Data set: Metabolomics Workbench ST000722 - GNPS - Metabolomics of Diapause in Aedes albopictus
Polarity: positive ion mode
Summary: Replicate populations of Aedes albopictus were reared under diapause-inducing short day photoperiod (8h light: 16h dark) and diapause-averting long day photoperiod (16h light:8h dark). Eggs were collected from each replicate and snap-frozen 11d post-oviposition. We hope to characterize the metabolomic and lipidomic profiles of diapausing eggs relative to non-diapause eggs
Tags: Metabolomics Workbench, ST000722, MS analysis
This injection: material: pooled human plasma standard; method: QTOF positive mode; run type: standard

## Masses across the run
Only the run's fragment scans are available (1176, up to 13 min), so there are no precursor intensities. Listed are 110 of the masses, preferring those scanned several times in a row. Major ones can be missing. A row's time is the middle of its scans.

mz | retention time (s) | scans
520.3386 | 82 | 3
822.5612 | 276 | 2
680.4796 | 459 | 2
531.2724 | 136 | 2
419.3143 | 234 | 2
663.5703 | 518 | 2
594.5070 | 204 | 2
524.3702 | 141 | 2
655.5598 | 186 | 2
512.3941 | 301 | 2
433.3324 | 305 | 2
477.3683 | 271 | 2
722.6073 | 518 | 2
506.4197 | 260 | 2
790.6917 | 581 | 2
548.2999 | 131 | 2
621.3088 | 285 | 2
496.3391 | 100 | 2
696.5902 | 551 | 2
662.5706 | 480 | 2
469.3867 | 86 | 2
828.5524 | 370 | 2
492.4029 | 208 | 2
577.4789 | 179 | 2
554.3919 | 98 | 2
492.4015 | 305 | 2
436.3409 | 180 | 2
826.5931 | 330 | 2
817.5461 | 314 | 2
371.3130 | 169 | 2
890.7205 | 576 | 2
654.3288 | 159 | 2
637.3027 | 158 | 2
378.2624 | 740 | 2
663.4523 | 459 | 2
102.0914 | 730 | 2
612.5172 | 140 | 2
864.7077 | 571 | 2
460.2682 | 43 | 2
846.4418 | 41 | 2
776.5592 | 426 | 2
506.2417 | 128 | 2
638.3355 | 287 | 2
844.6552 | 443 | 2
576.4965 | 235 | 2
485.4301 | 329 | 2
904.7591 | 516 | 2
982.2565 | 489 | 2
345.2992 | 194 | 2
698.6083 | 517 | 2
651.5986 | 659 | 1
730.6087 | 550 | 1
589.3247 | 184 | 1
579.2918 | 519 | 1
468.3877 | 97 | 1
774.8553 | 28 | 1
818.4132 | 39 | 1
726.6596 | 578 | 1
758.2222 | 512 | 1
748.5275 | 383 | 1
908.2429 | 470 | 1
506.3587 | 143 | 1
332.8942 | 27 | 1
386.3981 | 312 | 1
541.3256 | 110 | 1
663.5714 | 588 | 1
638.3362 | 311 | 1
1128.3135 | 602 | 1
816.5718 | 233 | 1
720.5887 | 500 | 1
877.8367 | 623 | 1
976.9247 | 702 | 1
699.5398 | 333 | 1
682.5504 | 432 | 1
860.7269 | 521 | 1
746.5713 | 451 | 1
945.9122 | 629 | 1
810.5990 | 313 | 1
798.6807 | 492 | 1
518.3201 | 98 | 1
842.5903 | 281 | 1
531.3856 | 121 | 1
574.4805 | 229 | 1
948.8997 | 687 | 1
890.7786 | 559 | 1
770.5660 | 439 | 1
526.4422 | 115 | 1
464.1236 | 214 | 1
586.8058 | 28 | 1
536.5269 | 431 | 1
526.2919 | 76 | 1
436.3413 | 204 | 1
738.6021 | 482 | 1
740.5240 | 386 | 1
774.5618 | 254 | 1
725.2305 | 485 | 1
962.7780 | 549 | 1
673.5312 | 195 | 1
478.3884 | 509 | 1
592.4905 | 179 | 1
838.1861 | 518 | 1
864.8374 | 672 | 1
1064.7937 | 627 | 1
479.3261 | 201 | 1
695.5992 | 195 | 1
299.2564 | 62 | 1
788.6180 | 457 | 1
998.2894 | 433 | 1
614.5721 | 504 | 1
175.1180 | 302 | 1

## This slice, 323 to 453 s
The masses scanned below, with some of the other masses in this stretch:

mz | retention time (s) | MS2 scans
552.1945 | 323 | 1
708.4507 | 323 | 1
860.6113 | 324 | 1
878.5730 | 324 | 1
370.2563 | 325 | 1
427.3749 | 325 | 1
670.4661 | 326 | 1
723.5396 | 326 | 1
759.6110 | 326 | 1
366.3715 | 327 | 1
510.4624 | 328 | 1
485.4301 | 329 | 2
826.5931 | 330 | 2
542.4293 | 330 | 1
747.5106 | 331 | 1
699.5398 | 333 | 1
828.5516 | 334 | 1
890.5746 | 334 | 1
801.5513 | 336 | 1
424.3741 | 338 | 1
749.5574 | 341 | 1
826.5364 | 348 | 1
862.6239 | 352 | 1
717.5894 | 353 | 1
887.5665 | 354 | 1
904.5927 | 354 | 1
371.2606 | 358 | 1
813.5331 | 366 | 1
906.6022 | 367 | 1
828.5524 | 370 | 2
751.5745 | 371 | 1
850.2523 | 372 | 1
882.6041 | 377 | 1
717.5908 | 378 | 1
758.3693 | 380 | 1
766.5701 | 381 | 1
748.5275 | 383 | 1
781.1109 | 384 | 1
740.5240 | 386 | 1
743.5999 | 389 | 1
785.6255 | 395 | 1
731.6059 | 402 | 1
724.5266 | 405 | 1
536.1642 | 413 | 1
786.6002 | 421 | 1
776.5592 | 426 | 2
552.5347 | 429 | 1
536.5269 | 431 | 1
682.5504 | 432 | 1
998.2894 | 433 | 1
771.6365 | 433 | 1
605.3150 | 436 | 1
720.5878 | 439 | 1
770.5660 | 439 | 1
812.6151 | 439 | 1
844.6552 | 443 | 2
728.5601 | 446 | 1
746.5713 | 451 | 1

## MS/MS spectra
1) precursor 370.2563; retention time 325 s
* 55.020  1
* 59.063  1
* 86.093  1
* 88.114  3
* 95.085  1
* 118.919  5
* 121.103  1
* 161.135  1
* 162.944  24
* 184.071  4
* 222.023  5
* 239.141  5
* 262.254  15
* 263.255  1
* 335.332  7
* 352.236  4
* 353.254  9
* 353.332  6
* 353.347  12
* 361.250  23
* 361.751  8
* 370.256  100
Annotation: Ion formula probably C20H36NO5+. This spectrum alone may not be enough to confirm it.

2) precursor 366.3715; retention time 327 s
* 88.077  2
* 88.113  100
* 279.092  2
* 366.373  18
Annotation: Tentatively N-pentylnonadec-9-enamide, CCCCCCCCCC=CCCCCCCCC(=O)NCCCCC or a related isomer (C24H47NO, [M+H]+). Estimated probability 0.51.
Chance of each structure for C24H47NO [M+H]+: 0.16 N-pentylnonadec-9-enamide, CCCCCCCCCC=CCCCCCCCC(=O)NCCCCC; 0.84 other
Annotated peaks: 88.113: C5H14N+; 366.373: C24H48NO+ (precursor)

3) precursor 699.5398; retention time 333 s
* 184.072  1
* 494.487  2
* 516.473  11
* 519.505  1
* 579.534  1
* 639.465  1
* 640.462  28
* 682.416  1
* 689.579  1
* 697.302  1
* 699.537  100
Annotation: Ion formula C37H77N2NaO6P+; adduct and structure open. Another ion of the same compound would help confirm this.

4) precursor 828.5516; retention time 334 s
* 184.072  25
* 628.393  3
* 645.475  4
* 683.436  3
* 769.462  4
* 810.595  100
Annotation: Ion formula probably C48H79NO8P+.

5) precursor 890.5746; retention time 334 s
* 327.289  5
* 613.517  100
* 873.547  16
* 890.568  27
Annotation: C46H85NO13P+; most likely C46H81O13P as [M+NH4]+. No structure assigned. Estimated probability 0.99. Likely class: Glycerophospholipids.
Annotated peaks: 327.289: C20H39O3+; 613.517: C40H69O4+; 873.547: C46H82O13P+; 890.568: C46H85NO13P+ (precursor)

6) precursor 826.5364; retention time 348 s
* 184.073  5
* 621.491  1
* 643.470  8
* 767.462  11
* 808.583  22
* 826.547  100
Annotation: Ion formula C46H78NNaO8P+; adduct and structure open. Estimated probability 0.99. Likely class: Glycerophospholipids.
Annotated peaks: 767.462: C43H69NaO8P+

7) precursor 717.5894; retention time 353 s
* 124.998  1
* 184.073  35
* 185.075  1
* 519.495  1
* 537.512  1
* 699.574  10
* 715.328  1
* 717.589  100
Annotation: Fragments are those of a sphingomyelin. Mass fits SM 35:1;O2, C40H81N2O6P, as [M+H]+.
Annotated peaks: 184.073: C5H15NO4P+; 699.574: C40H80N2O5P+; 717.589: C40H82N2O6P+ (precursor)

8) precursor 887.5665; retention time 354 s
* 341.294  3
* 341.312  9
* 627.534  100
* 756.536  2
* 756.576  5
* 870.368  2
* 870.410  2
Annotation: Tentatively the lipid PI 38:4 (C47H83O13P, [M+H]+). Estimated probability 0.58.
Annotated peaks: 627.534: C41H71O4+

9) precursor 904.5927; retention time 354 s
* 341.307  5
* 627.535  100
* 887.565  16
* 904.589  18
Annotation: Elutes with scan 8, and the two masses fit one molecule, C47H83O13P, as [M+H]+ there and [M+NH4]+ here. That would make the ion C47H87NO13P+.
Annotated peaks: 627.535: C41H71O4+; 887.565: C47H84O13P+; 904.589: C47H87NO13P+ (precursor)

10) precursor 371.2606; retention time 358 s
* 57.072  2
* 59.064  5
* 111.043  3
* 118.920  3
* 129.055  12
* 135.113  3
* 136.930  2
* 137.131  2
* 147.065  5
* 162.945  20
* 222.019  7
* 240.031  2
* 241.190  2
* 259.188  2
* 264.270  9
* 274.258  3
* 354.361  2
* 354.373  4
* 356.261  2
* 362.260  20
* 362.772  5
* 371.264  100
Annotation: Low-mass fragments fit 137.131 C10H17+, 129.055 C6H9O3+. Formula: undetermined. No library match.

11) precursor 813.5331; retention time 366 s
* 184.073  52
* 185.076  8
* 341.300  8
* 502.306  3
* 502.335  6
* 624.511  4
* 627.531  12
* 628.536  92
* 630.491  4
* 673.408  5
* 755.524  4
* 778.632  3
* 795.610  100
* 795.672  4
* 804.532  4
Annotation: Ion formula probably C43H78N2O10P+. Estimated probability 0.54.
Annotated peaks: 184.073: C5H15NO4P+; 673.408: C35H62O10P+; 755.524: C42H76O9P+

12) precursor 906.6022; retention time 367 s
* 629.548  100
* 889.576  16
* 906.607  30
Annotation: Tentatively the lipid PI 38:3 (C47H85O13P, [M+NH4]+). Estimated probability 0.50.
Annotated peaks: 629.548: C41H73O4+; 889.576: C47H86O13P+; 906.607: C47H89NO13P+ (precursor)

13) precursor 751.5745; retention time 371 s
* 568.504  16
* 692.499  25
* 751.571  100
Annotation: [M+Na]+ of SM 36:2;O2, C41H81N2O6P. Estimated probability 0.90.
Annotated peaks: 692.499: C38H72NNaO6P+; 751.571: C41H81N2NaO6P+ (precursor)

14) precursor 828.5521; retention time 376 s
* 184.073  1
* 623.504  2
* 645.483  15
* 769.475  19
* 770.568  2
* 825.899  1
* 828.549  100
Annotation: C46H80NNaO8P+; most likely C46H80NO8P as [M+Na]+. No structure assigned. Estimated probability 0.92. Likely class: Glycerophospholipids.
Annotated peaks: 623.504: C41H67O4+; 769.475: C43H71NaO8P+; 828.549: C46H80NNaO8P+ (precursor)

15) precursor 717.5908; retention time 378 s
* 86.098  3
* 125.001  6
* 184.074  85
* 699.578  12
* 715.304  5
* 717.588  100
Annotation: Level 3: SM 35:1;O2 | C40H81N2O6P | [M+H]+.
Annotated peaks: 125.001: C2H6O4P+; 184.074: C5H15NO4P+; 699.578: C40H80N2O5P+; 717.588: C40H82N2O6P+ (precursor)

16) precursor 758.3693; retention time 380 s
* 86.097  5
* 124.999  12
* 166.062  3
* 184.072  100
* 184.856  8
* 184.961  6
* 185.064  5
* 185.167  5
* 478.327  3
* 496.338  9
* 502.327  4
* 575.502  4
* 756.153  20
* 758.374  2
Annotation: Ranked ion formulas (unconfirmed): C31H62NNaO16P+, score 0.11. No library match.

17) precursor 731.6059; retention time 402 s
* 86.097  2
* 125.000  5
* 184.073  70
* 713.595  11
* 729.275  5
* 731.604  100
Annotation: Level 3: SM 36:1;O2 | C41H83N2O6P | [M+H]+. Sum composition; the individual chains are not resolved.
Annotated peaks: 125.000: C2H6O4P+; 184.073: C5H15NO4P+; 713.595: C41H82N2O5P+; 731.604: C41H84N2O6P+ (precursor)

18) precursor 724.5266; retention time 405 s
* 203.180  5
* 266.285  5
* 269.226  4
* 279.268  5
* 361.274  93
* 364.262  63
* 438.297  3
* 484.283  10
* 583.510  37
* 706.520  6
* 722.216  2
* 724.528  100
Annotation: Tentatively the lipid PE O-36:5 (C41H74NO7P, [M+H]+). Estimated probability 0.59.
Annotated peaks: 203.180: C15H23+; 266.285: C18H36N+; 269.226: C20H29+; 279.268: C19H35O+; 361.274: C23H37O3+; 484.283: C25H43NO6P+; 583.510: C39H67O3+; 706.520: C41H73NO6P+; 724.528: C41H75NO7P+ (precursor)

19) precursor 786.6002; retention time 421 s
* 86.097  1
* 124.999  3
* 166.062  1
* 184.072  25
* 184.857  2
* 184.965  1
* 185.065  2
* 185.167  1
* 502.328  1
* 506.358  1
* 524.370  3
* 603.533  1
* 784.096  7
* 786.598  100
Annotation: PC 36:2, C44H84NO8P, [M+H]+; phosphatidylcholine by its class-specific fragments.
Annotated peaks: 86.097: C5H12N+; 124.999: C2H6O4P+; 184.072: C5H15NO4P+; 502.328: C26H49NO6P+; 524.370: C26H55NO7P+; 603.533: C39H71O4+; 786.598: C44H85NO8P+ (precursor)

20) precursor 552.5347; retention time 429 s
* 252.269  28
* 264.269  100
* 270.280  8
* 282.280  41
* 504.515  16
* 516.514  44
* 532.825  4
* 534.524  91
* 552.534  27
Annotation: Fragments are those of a ceramide. Mass fits Cer 18:1;O2/17:0, C35H69NO3, as [M+H]+. Double-bond positions are not determined.
Annotated peaks: 252.269: C17H34N+; 264.269: C18H34N+; 270.280: C17H36NO+; 282.280: C18H36NO+; 504.515: C34H66NO+; 516.514: C35H66NO+; 534.524: C35H68NO2+; 552.534: C35H70NO3+ (precursor)

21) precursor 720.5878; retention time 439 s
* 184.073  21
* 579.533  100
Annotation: Likely the lipid PC O-32:0 (C40H82NO7P, [M+H]+). This scan alone may not settle the call. Estimated probability 0.74.
Annotated peaks: 184.073: C5H15NO4P+; 579.533: C37H71O4+

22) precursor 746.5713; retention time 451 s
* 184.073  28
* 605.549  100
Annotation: Ion formula probably C41H81NO8P+. Estimated probability 0.82. Likely class: Glycerophospholipids.
Annotated peaks: 184.073: C5H15NO4P+; 605.549: C39H73O4+

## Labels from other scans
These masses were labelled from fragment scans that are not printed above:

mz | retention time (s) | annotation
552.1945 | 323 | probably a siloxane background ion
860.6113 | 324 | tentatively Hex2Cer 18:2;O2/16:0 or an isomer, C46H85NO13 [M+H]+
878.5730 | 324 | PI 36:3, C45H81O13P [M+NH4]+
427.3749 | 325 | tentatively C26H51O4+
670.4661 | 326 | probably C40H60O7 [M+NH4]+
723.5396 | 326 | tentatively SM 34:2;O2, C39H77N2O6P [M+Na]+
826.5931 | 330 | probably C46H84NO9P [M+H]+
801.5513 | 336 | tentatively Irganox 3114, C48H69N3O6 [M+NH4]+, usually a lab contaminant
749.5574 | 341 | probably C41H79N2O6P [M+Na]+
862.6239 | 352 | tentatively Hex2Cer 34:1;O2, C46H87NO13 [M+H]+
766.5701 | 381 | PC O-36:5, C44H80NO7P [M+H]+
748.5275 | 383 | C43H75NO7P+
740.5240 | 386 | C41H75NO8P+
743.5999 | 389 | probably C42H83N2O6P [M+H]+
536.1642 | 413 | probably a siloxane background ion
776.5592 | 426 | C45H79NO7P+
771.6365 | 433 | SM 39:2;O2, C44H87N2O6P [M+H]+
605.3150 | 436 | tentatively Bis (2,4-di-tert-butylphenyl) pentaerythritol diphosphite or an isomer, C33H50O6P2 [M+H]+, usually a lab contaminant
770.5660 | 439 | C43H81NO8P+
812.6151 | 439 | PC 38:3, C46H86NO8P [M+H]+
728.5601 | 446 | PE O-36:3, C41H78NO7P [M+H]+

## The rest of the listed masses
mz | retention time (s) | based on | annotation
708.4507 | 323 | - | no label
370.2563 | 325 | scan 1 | tentatively C20H36NO5+
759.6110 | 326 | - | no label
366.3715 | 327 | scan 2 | tentatively N-pentylnonadec-9-enamide or an isomer, C24H47NO [M+H]+
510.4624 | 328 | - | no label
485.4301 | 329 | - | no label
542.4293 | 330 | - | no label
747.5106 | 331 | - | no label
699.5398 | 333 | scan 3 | probably C37H77N2NaO6P+
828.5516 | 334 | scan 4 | tentatively C48H79NO8P+
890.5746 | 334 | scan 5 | probably C46H81O13P [M+NH4]+
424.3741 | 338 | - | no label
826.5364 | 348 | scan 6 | C46H78NNaO8P+
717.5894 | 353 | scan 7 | SM 35:1;O2, C40H81N2O6P [M+H]+
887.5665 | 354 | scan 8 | tentatively PI 38:4, C47H83O13P [M+H]+
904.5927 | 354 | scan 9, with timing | probably [M+NH4]+ of the molecule that gives 887.5665 (tentatively PI 38:4)
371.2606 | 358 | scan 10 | no label
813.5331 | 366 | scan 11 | tentatively C43H78N2O10P+
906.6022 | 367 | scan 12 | tentatively PI 38:3, C47H85O13P [M+NH4]+
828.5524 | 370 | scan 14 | probably C46H80NO8P [M+Na]+
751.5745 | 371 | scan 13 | SM 36:2;O2, C41H81N2O6P [M+Na]+
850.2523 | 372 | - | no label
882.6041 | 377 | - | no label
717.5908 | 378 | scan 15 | SM 35:1;O2, C40H81N2O6P [M+H]+
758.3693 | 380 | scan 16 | no label
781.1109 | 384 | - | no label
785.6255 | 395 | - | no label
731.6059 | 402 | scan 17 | SM 36:1;O2, C41H83N2O6P [M+H]+
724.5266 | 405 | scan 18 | tentatively PE O-36:5, C41H74NO7P [M+H]+
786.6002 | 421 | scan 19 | PC 36:2, C44H84NO8P [M+H]+
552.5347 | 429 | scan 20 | Cer 18:1;O2/17:0, C35H69NO3 [M+H]+
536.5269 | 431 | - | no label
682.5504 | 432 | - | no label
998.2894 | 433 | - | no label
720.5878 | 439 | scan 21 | likely PC O-32:0, C40H82NO7P [M+H]+
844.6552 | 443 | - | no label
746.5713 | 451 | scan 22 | tentatively C41H81NO8P+

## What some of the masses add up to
- At 354 s, 2 masses probably come from one molecule, tentatively PI 38:4 (C47H83O13P): 887.5665 [M+H]+ and 904.5927 [M+NH4]+.